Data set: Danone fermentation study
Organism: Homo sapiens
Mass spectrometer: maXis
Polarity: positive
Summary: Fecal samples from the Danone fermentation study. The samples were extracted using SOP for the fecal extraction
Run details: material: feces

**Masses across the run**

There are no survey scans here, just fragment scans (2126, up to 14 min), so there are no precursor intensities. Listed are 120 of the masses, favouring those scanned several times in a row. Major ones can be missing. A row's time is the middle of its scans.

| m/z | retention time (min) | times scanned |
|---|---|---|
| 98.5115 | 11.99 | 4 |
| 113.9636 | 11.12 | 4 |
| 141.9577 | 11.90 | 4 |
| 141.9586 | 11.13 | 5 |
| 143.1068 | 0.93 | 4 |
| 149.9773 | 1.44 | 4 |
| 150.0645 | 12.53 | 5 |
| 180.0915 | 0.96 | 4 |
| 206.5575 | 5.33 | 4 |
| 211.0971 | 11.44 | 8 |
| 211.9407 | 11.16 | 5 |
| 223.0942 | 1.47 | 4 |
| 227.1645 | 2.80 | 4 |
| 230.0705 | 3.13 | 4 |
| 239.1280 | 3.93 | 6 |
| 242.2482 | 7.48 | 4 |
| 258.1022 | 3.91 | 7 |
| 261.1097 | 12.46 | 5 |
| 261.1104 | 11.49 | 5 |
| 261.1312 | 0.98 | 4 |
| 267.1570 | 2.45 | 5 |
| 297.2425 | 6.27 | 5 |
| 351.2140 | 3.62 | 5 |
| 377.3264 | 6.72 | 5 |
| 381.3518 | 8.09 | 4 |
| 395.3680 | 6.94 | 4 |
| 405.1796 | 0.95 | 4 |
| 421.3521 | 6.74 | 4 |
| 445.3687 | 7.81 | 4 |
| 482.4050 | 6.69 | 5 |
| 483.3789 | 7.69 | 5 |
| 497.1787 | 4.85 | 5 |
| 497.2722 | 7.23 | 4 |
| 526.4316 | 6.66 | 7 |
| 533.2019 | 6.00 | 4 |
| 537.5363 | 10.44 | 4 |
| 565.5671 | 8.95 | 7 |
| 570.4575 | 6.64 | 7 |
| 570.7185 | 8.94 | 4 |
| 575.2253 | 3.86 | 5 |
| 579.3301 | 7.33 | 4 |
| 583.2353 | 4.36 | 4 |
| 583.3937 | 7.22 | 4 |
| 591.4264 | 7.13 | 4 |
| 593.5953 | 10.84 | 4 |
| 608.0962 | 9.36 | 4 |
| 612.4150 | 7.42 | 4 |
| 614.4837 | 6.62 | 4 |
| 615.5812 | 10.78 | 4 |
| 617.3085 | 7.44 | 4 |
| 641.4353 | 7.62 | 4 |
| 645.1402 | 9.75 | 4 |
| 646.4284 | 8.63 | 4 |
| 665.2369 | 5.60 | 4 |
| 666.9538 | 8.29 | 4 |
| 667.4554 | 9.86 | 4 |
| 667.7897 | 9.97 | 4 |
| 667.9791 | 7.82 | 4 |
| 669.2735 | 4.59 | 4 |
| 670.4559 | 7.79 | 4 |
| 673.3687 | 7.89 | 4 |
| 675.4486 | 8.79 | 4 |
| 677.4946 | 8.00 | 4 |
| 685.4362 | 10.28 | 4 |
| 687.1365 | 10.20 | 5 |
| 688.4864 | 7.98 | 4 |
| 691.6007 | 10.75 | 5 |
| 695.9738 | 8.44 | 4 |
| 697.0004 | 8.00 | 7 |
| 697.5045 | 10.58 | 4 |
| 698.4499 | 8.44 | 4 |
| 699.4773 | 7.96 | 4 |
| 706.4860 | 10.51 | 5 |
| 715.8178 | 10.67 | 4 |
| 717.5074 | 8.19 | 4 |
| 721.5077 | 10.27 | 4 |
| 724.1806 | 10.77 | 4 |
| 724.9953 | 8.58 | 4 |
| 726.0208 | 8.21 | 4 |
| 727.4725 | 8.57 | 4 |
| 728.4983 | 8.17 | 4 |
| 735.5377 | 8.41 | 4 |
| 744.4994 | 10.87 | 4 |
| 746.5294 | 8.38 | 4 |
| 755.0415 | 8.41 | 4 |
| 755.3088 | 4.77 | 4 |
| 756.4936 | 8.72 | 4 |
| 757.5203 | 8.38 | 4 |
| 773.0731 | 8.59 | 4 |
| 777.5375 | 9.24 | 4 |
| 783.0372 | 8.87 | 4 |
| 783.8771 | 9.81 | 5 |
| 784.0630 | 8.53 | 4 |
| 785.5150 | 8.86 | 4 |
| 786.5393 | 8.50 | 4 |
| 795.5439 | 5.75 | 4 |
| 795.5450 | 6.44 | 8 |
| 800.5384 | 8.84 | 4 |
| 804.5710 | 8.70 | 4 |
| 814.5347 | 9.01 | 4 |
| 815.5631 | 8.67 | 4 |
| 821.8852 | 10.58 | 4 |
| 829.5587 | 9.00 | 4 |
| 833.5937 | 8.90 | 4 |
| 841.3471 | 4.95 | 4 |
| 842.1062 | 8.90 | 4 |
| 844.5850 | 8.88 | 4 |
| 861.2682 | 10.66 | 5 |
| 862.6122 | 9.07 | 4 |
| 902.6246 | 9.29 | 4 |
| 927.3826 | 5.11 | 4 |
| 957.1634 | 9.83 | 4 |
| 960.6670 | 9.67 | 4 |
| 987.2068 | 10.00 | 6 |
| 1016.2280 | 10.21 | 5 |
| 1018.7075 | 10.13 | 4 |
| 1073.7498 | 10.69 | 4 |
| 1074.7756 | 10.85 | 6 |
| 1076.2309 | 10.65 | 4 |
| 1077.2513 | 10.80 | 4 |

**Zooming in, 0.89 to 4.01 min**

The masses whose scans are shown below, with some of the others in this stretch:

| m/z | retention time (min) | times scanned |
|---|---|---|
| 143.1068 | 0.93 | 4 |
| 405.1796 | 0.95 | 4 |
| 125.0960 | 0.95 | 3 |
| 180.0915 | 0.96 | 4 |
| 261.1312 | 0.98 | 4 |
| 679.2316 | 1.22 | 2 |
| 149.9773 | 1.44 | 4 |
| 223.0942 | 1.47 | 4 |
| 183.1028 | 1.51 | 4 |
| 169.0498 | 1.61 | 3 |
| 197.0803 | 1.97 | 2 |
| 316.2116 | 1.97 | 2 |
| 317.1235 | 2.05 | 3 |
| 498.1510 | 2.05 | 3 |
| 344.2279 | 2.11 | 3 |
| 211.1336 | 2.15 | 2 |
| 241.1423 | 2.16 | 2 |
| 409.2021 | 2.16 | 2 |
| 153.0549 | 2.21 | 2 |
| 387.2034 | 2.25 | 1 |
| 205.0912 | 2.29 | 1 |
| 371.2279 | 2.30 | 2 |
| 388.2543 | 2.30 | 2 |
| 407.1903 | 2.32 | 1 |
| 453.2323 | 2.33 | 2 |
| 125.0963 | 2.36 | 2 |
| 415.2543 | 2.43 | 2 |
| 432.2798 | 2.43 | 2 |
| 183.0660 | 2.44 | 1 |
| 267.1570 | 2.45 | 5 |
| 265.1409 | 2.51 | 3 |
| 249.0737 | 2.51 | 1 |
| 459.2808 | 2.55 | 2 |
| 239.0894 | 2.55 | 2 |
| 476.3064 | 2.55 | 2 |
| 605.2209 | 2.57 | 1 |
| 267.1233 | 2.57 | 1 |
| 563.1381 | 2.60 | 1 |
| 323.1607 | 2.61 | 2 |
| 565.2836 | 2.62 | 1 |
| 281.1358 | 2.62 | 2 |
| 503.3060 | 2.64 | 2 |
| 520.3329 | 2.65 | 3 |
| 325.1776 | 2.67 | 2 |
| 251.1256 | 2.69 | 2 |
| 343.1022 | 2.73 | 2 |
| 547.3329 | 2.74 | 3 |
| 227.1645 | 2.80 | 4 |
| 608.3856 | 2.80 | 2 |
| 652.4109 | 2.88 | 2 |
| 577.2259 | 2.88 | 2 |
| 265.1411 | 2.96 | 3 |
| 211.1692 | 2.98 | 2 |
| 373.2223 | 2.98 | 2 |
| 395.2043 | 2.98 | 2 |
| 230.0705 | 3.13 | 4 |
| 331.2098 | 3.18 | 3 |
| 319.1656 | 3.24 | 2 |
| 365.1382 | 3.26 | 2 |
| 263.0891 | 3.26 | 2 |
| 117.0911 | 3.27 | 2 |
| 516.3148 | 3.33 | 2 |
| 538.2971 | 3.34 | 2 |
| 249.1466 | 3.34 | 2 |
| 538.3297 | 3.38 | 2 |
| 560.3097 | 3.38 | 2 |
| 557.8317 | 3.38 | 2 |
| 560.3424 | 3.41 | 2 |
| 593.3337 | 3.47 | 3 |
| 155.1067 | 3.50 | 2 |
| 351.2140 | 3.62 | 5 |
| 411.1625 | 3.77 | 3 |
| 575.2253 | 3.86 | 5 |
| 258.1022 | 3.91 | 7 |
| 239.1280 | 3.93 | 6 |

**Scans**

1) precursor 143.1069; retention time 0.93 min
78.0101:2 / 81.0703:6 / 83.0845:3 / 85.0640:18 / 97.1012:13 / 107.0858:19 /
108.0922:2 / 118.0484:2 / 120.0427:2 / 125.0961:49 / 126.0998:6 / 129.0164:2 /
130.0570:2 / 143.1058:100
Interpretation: The ion is C8H15O2+.
Fragment ions:
143.1058 C8H15O2+ (precursor)
125.0961 C8H13O+ (loss of H2O)
107.0858 C8H11+ (loss of 2 H2O)
97.1012 C7H13+ (loss of CH2O2)
85.0640 C5H9O+ (loss of C3H6O)
83.0845 C6H11+ (loss of C2H4O2)
81.0703 C6H9+ (loss of C2H6O2)

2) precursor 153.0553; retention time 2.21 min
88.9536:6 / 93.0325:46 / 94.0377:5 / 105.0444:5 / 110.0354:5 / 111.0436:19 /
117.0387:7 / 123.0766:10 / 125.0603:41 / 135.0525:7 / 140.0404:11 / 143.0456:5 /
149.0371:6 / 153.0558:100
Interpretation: C8H9O3+; most likely C8H8O3 as [M+H]+. No structure assigned.
Fragment ions:
153.0558 C8H9O3+ (precursor)
125.0603 C7H9O2+ (loss of CO)
111.0436 C6H7O2+ (loss of C2H2O)
110.0354 C6H6O2+•
93.0325 C6H5O+ (loss of C2H4O2)
Structure candidates for C8H8O3 [M+H]+, most likely first:
29% Vanillin, COc1cc(C=O)ccc1O
71% something else

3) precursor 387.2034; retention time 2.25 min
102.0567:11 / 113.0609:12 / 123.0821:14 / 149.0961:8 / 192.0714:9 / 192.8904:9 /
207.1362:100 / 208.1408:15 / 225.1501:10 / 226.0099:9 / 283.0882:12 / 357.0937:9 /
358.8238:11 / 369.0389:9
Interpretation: Ion formula probably C20H27N4O4+.
Fragment ions:
207.1362 C11H17N3O+•
149.0961 C10H13O+
Structure candidates for C20H26N4O4 [M+H]+, most likely first:
10% Cn1c(=O)c2c(ncn2CCOC(=O)C2C3CC4CC(C3)CC2C4)n(C)c1=O
5% Cn1c(=O)c2c(ncn2CCOC(=O)C23CC4CC(CC(C4)C2)C3)n(C)c1=O
85% something else

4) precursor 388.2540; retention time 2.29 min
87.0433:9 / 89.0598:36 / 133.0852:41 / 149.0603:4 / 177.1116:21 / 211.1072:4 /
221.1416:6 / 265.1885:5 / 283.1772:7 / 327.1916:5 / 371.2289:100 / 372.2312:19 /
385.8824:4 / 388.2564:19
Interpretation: Likely Octaethylene glycol, OCCOCCOCCOCCOCCOCCOCCOCCO (C16H34O9, [M+NH4]+). Likely class: Organooxygen compounds.
Fragment ions:
388.2564 C16H38NO9+ (precursor)
371.2289 C16H35O9+ (loss of NH3)
177.1116 C8H17O4+ (piece *CCOCCOCCOCCO)
149.0603 C9H9O2+
133.0852 C6H13O3+ (piece *CCOCCOCCO)
89.0598 C4H9O2+ (piece *CCOCCO)
87.0433 C4H7O2+
Structure candidates for C16H34O9 [M+NH4]+, most likely first:
87% Octaethylene glycol, OCCOCCOCCOCCOCCOCCOCCOCCO
13% something else

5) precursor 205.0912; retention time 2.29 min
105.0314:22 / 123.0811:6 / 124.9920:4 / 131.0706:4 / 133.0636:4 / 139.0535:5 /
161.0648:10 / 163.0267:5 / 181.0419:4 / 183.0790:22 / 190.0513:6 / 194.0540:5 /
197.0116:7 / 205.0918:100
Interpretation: Low-mass fragments fit 131.0706 C6H11O3+. No confident formula. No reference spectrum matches.

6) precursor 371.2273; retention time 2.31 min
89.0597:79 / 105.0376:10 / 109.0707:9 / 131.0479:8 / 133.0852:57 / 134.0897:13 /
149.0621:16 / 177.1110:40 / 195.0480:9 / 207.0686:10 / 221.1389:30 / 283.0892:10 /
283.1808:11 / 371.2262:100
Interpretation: Comes out with scan 4, and together they fit one molecule, C16H34O9, as [M+NH4]+ there and [M+H]+ here. So this ion is probably C16H35O9+.
Fragment ions:
371.2262 C16H35O9+ (precursor)
221.1389 C10H21O5+
177.1110 C8H17O4+
133.0852 C6H13O3+
89.0597 C4H9O2+

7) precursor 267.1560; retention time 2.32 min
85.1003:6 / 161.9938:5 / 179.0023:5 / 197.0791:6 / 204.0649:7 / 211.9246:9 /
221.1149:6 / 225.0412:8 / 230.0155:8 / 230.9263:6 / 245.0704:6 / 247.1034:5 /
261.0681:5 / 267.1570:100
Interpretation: Ion formula probably C13H24NaO4+. The call may need more than this one scan.

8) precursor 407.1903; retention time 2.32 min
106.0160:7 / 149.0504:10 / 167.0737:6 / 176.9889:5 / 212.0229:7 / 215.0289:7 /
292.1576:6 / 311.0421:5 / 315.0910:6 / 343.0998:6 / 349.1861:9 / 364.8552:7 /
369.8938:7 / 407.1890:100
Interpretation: Ion formula probably C16H32NaO10+. This scan alone may not settle the call.

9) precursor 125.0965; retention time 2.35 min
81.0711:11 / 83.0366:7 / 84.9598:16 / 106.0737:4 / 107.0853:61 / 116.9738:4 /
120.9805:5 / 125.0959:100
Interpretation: C8H13O+; most likely C8H12O as [M+H]+. No structure assigned.
Fragment ions:
125.0959 C8H13O+ (precursor)
107.0853 C8H11+ (loss of H2O)
Structure candidates for C8H12O [M+H]+, most likely first:
8% 2,6-Octadienal, CC=CCCC=CC=O
7% 1-(5-methylcyclopenten-1-yl)ethanone, CC(=O)C1=CCCC1C
5% 1-(3-methylcyclopent-3-en-1-yl)ethanone, CC(=O)C1CC=C(C)C1
80% something else

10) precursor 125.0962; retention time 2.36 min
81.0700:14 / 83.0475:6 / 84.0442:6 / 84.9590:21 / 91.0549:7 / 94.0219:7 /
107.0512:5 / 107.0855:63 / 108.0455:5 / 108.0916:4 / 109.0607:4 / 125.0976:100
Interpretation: Losses from the precursor: H2O to 107.0855. Low-mass fragments fit 107.0855 C8H11+, 81.0700 C6H9+. No confident formula. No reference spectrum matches.

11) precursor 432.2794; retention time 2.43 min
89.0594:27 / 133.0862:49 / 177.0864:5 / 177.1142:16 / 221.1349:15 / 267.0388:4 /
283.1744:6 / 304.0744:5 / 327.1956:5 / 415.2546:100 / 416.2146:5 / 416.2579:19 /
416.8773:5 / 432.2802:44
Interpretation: Likely Nonaethylene glycol, OCCOCCOCCOCCOCCOCCOCCOCCOCCO (C18H38O10, [M+NH4]+). Likely class: Organooxygen compounds.
Fragment ions:
432.2802 C18H42NO10+ (precursor)
415.2546 C18H39O10+ (loss of NH3)
283.1744 C12H27O7+ (piece *OCCOCCOCCOCCOCCOCCO)
177.1142 C11H15NO+•
133.0862 C6H13O3+ (piece *CCOCCOCCO)
89.0594 C4H9O2+ (piece *CCOCCO)
Structure candidates for C18H38O10 [M+NH4]+, most likely first:
83% Nonaethylene glycol, OCCOCCOCCOCCOCCOCCOCCOCCOCCO
17% something else

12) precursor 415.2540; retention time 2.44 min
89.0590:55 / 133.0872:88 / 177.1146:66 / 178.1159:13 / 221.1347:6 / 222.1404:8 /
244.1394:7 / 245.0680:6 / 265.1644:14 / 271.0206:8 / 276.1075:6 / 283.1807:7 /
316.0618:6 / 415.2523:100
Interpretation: Elutes with scan 11, and the two masses fit one molecule, C18H38O10, as [M+NH4]+ there and [M+H]+ here. That would make the ion C18H39O10+.

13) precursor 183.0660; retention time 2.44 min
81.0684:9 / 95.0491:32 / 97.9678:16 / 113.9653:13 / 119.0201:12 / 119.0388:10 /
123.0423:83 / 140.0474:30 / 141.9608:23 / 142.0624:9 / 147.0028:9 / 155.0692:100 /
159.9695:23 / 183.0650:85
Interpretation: The ion is C9H11O4+. This scan alone may not settle the call.

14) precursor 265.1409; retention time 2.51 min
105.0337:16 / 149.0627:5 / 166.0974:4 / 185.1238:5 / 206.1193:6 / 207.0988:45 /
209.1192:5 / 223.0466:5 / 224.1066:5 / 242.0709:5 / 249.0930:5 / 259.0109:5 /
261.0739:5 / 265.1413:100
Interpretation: Ion formula probably C13H22NaO4+.
Fragment ions:
265.1413 C13H22NaO4+ (precursor)
207.0988 C10H16NaO3+ (loss of C3H6O)
105.0337 C7H5O+

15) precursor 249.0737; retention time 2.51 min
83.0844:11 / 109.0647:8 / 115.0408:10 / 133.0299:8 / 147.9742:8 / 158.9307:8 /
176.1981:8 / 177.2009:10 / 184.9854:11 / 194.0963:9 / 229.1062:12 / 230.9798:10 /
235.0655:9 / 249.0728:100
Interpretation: Ion formula probably C11H14NaO5+. This scan alone may not settle the call.

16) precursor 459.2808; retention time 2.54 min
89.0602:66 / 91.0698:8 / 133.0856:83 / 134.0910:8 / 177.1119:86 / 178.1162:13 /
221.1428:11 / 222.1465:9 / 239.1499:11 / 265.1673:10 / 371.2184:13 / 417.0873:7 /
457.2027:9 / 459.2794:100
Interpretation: Likely decaethylene glycol, OCCOCCOCCOCCOCCOCCOCCOCCOCCOCCO (C20H42O11, [M+H]+).
Fragment ions:
459.2794 C20H43O11+ (precursor)
239.1499 C10H23O6+ (piece *OCCOCCOCCOCCOCCO)
177.1119 C8H17O4+ (piece *CCOCCOCCOCCO)
133.0856 C6H13O3+ (piece *CCOCCOCCO)
89.0602 C4H9O2+ (piece *CCOCCO)
Structure candidates for C20H42O11 [M+H]+, most likely first:
83% decaethylene glycol, OCCOCCOCCOCCOCCOCCOCCOCCOCCOCCO
17% something else

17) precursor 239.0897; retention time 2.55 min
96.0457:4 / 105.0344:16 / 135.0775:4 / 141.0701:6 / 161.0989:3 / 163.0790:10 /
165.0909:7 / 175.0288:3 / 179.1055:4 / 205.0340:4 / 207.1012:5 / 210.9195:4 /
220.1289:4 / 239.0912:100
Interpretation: Low-mass fragments fit 141.0701 C11H9+. No confident formula. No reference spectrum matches.

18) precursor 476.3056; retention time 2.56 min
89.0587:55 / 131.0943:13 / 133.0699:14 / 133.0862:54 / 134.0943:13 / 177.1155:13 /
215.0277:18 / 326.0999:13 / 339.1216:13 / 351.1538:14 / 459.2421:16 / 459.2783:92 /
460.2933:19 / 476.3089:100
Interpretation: Elutes with scan 16, and the two masses fit one molecule, C20H42O11, as [M+H]+ there and [M+NH4]+ here. Likely decaethylene glycol, OCCOCCOCCOCCOCCOCCOCCOCCOCCOCCO (C20H42O11, [M+NH4]+).
Fragment ions:
476.3089 C20H46NO11+ (precursor)
459.2783 C20H43O11+ (loss of NH3)
177.1155 C11H15NO+•
133.0862 C6H13O3+ (piece *CCOCCOCCO)
89.0587 C4H9O2+ (piece *CCOCCO)
Structure candidates for C20H42O11 [M+NH4]+, most likely first:
83% decaethylene glycol, OCCOCCOCCOCCOCCOCCOCCOCCOCCOCCO
17% something else

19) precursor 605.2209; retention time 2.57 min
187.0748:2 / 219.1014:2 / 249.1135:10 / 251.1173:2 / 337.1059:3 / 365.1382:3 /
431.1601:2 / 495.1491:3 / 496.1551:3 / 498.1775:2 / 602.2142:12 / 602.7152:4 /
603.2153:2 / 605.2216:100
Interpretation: The ion is C28H38NaO13+. This scan alone may not settle the call.

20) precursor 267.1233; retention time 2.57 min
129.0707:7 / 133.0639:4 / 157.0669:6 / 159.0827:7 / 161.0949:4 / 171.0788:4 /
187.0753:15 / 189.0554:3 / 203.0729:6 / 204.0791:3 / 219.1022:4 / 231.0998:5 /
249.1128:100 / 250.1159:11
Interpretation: C14H19O5+; most likely C14H18O5 as [M+H]+. No structure assigned. This scan alone may not settle the call.
Fragment ions:
249.1128 C14H17O4+ (loss of H2O)
187.0753 C12H11O2+
161.0949 C11H13O+

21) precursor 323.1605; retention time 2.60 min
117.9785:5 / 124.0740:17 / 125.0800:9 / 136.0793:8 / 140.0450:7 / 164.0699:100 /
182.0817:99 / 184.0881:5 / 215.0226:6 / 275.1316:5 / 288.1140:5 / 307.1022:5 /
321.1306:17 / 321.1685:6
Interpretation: C16H23N2O5+; most likely C16H22N2O5 as [M+H]+. No structure assigned. This scan alone may not settle the call.
Fragment ions:
182.0817 C9H12NO3+
164.0699 C9H10NO2+

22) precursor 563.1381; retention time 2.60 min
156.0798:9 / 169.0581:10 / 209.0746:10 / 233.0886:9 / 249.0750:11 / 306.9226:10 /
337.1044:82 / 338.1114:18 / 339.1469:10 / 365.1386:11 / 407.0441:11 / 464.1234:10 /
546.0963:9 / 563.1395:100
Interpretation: Ion formula probably C24H28NaO14+. This scan alone may not settle the call.
Fragment ions:
563.1395 C24H28NaO14+ (precursor)
365.1386 C22H21O5+
338.1114 C18H19NaO5+•
337.1044 C18H18NaO5+
249.0750 C13H13O5+

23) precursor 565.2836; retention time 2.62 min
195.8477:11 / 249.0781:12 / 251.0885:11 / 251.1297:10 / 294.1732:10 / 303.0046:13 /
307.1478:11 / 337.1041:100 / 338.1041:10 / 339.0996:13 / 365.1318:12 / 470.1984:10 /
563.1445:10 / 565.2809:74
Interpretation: Ion formula probably C24H46NaO13+. Another ion of the same compound would help confirm this.

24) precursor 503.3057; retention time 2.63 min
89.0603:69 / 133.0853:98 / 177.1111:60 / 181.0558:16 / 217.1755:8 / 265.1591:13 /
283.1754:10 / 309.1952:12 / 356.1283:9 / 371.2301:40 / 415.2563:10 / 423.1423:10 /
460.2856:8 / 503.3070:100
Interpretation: Likely undecaethylene glycol, OCCOCCOCCOCCOCCOCCOCCOCCOCCOCCOCCO (C22H46O12, [M+H]+).
Fragment ions:
503.3070 C22H47O12+ (precursor)
283.1754 C12H27O7+ (piece *OCCOCCOCCOCCOCCOCCO)
265.1591 C19H21O+
177.1111 C8H17O4+ (piece *CCOCCOCCOCCO)
133.0853 C6H13O3+ (piece *CCOCCOCCO)
89.0603 C4H9O2+ (piece *CCOCCO)
Structure candidates for C22H46O12 [M+H]+, most likely first:
83% undecaethylene glycol, OCCOCCOCCOCCOCCOCCOCCOCCOCCOCCOCCO
17% something else

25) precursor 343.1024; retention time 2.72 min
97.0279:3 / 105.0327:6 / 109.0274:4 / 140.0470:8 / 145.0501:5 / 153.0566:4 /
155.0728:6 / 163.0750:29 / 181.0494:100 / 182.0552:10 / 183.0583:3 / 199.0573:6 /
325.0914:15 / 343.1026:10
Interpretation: The ion is C15H19O9+.
Fragment ions:
343.1026 C15H19O9+ (precursor)
325.0914 C15H17O8+ (loss of H2O)
181.0494 C9H9O4+
163.0750 C10H11O2+
145.0501 C6H9O4+
105.0327 C7H5O+

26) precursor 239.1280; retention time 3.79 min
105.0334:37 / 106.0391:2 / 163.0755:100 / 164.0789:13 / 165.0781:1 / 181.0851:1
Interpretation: C13H19O4+; most likely C13H18O4 as [M+H]+. No structure assigned.
Fragment ions:
163.0755 C10H11O2+ (loss of C3H8O2)
105.0334 C7H5O+

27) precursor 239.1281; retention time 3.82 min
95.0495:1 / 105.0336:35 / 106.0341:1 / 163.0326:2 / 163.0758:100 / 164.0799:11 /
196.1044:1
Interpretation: C13H19O4+; most likely C13H18O4 as [M+H]+. No structure assigned.
Fragment ions:
163.0758 C10H11O2+ (loss of C3H8O2)
105.0336 C7H5O+

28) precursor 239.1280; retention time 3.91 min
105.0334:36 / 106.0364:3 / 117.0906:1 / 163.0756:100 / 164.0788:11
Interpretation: C13H19O4+; most likely C13H18O4 as [M+H]+. No structure assigned. Likely class: Benzene and substituted derivatives.
Fragment ions:
163.0756 C10H11O2+ (loss of C3H8O2)
105.0334 C7H5O+

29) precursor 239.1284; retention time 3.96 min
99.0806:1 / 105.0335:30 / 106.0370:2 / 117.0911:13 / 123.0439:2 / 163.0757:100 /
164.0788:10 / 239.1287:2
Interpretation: C13H19O4+; most likely C13H18O4 as [M+H]+. No structure assigned.
Fragment ions:
239.1287 C13H19O4+ (precursor)
163.0757 C10H11O2+ (loss of C3H8O2)
117.0911 C6H13O2+
105.0335 C7H5O+

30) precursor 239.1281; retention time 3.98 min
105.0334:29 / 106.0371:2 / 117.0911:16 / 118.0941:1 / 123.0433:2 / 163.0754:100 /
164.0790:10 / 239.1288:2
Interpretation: C13H19O4+; most likely C13H18O4 as [M+H]+. No structure assigned.
Fragment ions:
239.1288 C13H19O4+ (precursor)
163.0754 C10H11O2+ (loss of C3H8O2)
117.0911 C6H13O2+
105.0334 C7H5O+

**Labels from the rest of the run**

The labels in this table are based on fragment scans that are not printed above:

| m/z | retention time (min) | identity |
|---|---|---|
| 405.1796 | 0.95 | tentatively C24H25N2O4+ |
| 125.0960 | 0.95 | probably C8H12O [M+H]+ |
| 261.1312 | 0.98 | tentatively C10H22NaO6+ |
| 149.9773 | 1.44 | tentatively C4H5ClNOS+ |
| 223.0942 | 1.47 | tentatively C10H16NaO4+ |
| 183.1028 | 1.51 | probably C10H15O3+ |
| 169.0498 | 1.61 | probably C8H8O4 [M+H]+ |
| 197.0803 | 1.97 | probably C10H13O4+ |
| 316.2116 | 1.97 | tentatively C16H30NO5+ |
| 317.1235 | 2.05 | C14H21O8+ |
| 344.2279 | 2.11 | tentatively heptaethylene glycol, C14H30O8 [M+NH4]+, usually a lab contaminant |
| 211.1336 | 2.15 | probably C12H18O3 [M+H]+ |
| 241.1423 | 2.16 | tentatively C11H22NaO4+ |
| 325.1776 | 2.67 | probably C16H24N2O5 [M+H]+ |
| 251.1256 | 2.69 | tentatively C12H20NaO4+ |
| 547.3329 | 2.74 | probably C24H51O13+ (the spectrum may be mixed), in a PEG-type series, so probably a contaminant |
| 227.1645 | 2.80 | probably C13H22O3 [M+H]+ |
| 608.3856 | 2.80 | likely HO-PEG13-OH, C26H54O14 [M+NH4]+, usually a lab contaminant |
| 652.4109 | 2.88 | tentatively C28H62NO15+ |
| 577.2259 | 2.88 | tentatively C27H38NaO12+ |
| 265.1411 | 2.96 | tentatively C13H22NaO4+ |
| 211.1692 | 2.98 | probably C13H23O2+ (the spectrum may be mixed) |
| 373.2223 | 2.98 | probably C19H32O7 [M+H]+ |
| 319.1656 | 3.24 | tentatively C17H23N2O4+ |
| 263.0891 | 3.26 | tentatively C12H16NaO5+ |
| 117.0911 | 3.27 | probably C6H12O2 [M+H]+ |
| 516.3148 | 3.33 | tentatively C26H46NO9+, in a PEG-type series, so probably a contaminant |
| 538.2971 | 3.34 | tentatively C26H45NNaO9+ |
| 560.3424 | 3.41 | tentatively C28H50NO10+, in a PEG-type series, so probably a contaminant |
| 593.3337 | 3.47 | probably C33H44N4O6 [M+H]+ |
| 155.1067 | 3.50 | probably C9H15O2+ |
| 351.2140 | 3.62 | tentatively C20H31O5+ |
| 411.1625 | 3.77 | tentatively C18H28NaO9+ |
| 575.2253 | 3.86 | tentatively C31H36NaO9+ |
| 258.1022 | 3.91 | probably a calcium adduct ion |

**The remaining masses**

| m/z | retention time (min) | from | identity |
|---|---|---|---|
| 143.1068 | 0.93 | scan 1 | C8H15O2+ |
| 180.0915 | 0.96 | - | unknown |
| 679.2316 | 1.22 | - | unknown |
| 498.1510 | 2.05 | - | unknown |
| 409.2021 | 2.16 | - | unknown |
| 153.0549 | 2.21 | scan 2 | probably C8H8O3 [M+H]+ |
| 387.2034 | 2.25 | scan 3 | tentatively C20H27N4O4+ |
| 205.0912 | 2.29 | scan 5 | unknown |
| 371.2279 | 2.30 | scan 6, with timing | probably [M+H]+ of the molecule that gives 388.2543 (likely Octaethylene glycol), usually a lab contaminant |
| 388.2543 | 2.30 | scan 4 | likely Octaethylene glycol, C16H34O9 [M+NH4]+, usually a lab contaminant |
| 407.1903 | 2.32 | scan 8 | tentatively C16H32NaO10+ |
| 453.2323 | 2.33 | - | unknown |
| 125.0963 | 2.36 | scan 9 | probably C8H12O [M+H]+ |
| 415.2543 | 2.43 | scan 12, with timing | probably [M+H]+ of the molecule that gives 432.2798 (likely Nonaethylene glycol), usually a lab contaminant |
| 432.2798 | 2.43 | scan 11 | likely Nonaethylene glycol, C18H38O10 [M+NH4]+, usually a lab contaminant |
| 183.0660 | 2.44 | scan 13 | probably C9H11O4+ |
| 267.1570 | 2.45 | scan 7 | tentatively C13H24NaO4+ |
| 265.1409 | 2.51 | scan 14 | tentatively C13H22NaO4+ |
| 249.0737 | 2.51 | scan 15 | tentatively C11H14NaO5+ |
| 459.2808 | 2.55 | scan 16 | likely decaethylene glycol, C20H42O11 [M+H]+, usually a lab contaminant |
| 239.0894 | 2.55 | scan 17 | unknown |
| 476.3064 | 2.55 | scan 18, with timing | probably [M+NH4]+ of the molecule that gives 459.2808 (likely decaethylene glycol), usually a lab contaminant |
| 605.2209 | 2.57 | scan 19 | probably C28H38NaO13+ |
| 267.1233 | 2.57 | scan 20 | probably C14H18O5 [M+H]+ |
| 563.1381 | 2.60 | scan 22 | tentatively C24H28NaO14+ |
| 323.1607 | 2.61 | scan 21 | probably C16H22N2O5 [M+H]+ |
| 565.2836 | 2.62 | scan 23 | tentatively C24H46NaO13+ |
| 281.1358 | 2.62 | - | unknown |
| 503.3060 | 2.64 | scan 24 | likely undecaethylene glycol, C22H46O12 [M+H]+, usually a lab contaminant |
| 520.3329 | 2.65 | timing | probably [M+NH4]+ of the molecule that gives 503.3060 (likely undecaethylene glycol), usually a lab contaminant |
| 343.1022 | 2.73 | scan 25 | C15H19O9+ |
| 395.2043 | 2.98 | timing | probably [M+Na]+ of the molecule that gives 373.2223 (C19H32O7) |
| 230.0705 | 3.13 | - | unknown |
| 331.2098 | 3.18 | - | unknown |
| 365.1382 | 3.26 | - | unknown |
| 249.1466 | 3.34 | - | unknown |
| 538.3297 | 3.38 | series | probably an ethoxylated polymer, in a series 44.026 Da apart in neutral mass |
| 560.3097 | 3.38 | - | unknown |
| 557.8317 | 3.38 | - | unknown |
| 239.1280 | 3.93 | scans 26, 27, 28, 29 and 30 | probably C13H18O4 [M+H]+ |

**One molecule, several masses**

- At 2.30 min, 2 masses probably come from one molecule, likely Octaethylene glycol (C16H34O9), usually a lab contaminant: 388.2543 [M+NH4]+ and 371.2279 [M+H]+.
- At 2.43 min, 2 masses probably come from one molecule, likely Nonaethylene glycol (C18H38O10), usually a lab contaminant: 432.2798 [M+NH4]+ and 415.2543 [M+H]+.
- At 2.55 min, 2 masses probably come from one molecule, likely decaethylene glycol (C20H42O11), usually a lab contaminant: 459.2808 [M+H]+ and 476.3064 [M+NH4]+.
- At 2.64 min, 2 masses probably come from one molecule, likely undecaethylene glycol (C22H46O12), usually a lab contaminant: 503.3060 [M+H]+ and 520.3329 [M+NH4]+.
- At 2.98 min, 2 masses probably come from one molecule, C19H32O7: 373.2223 [M+H]+ and 395.2043 [M+Na]+.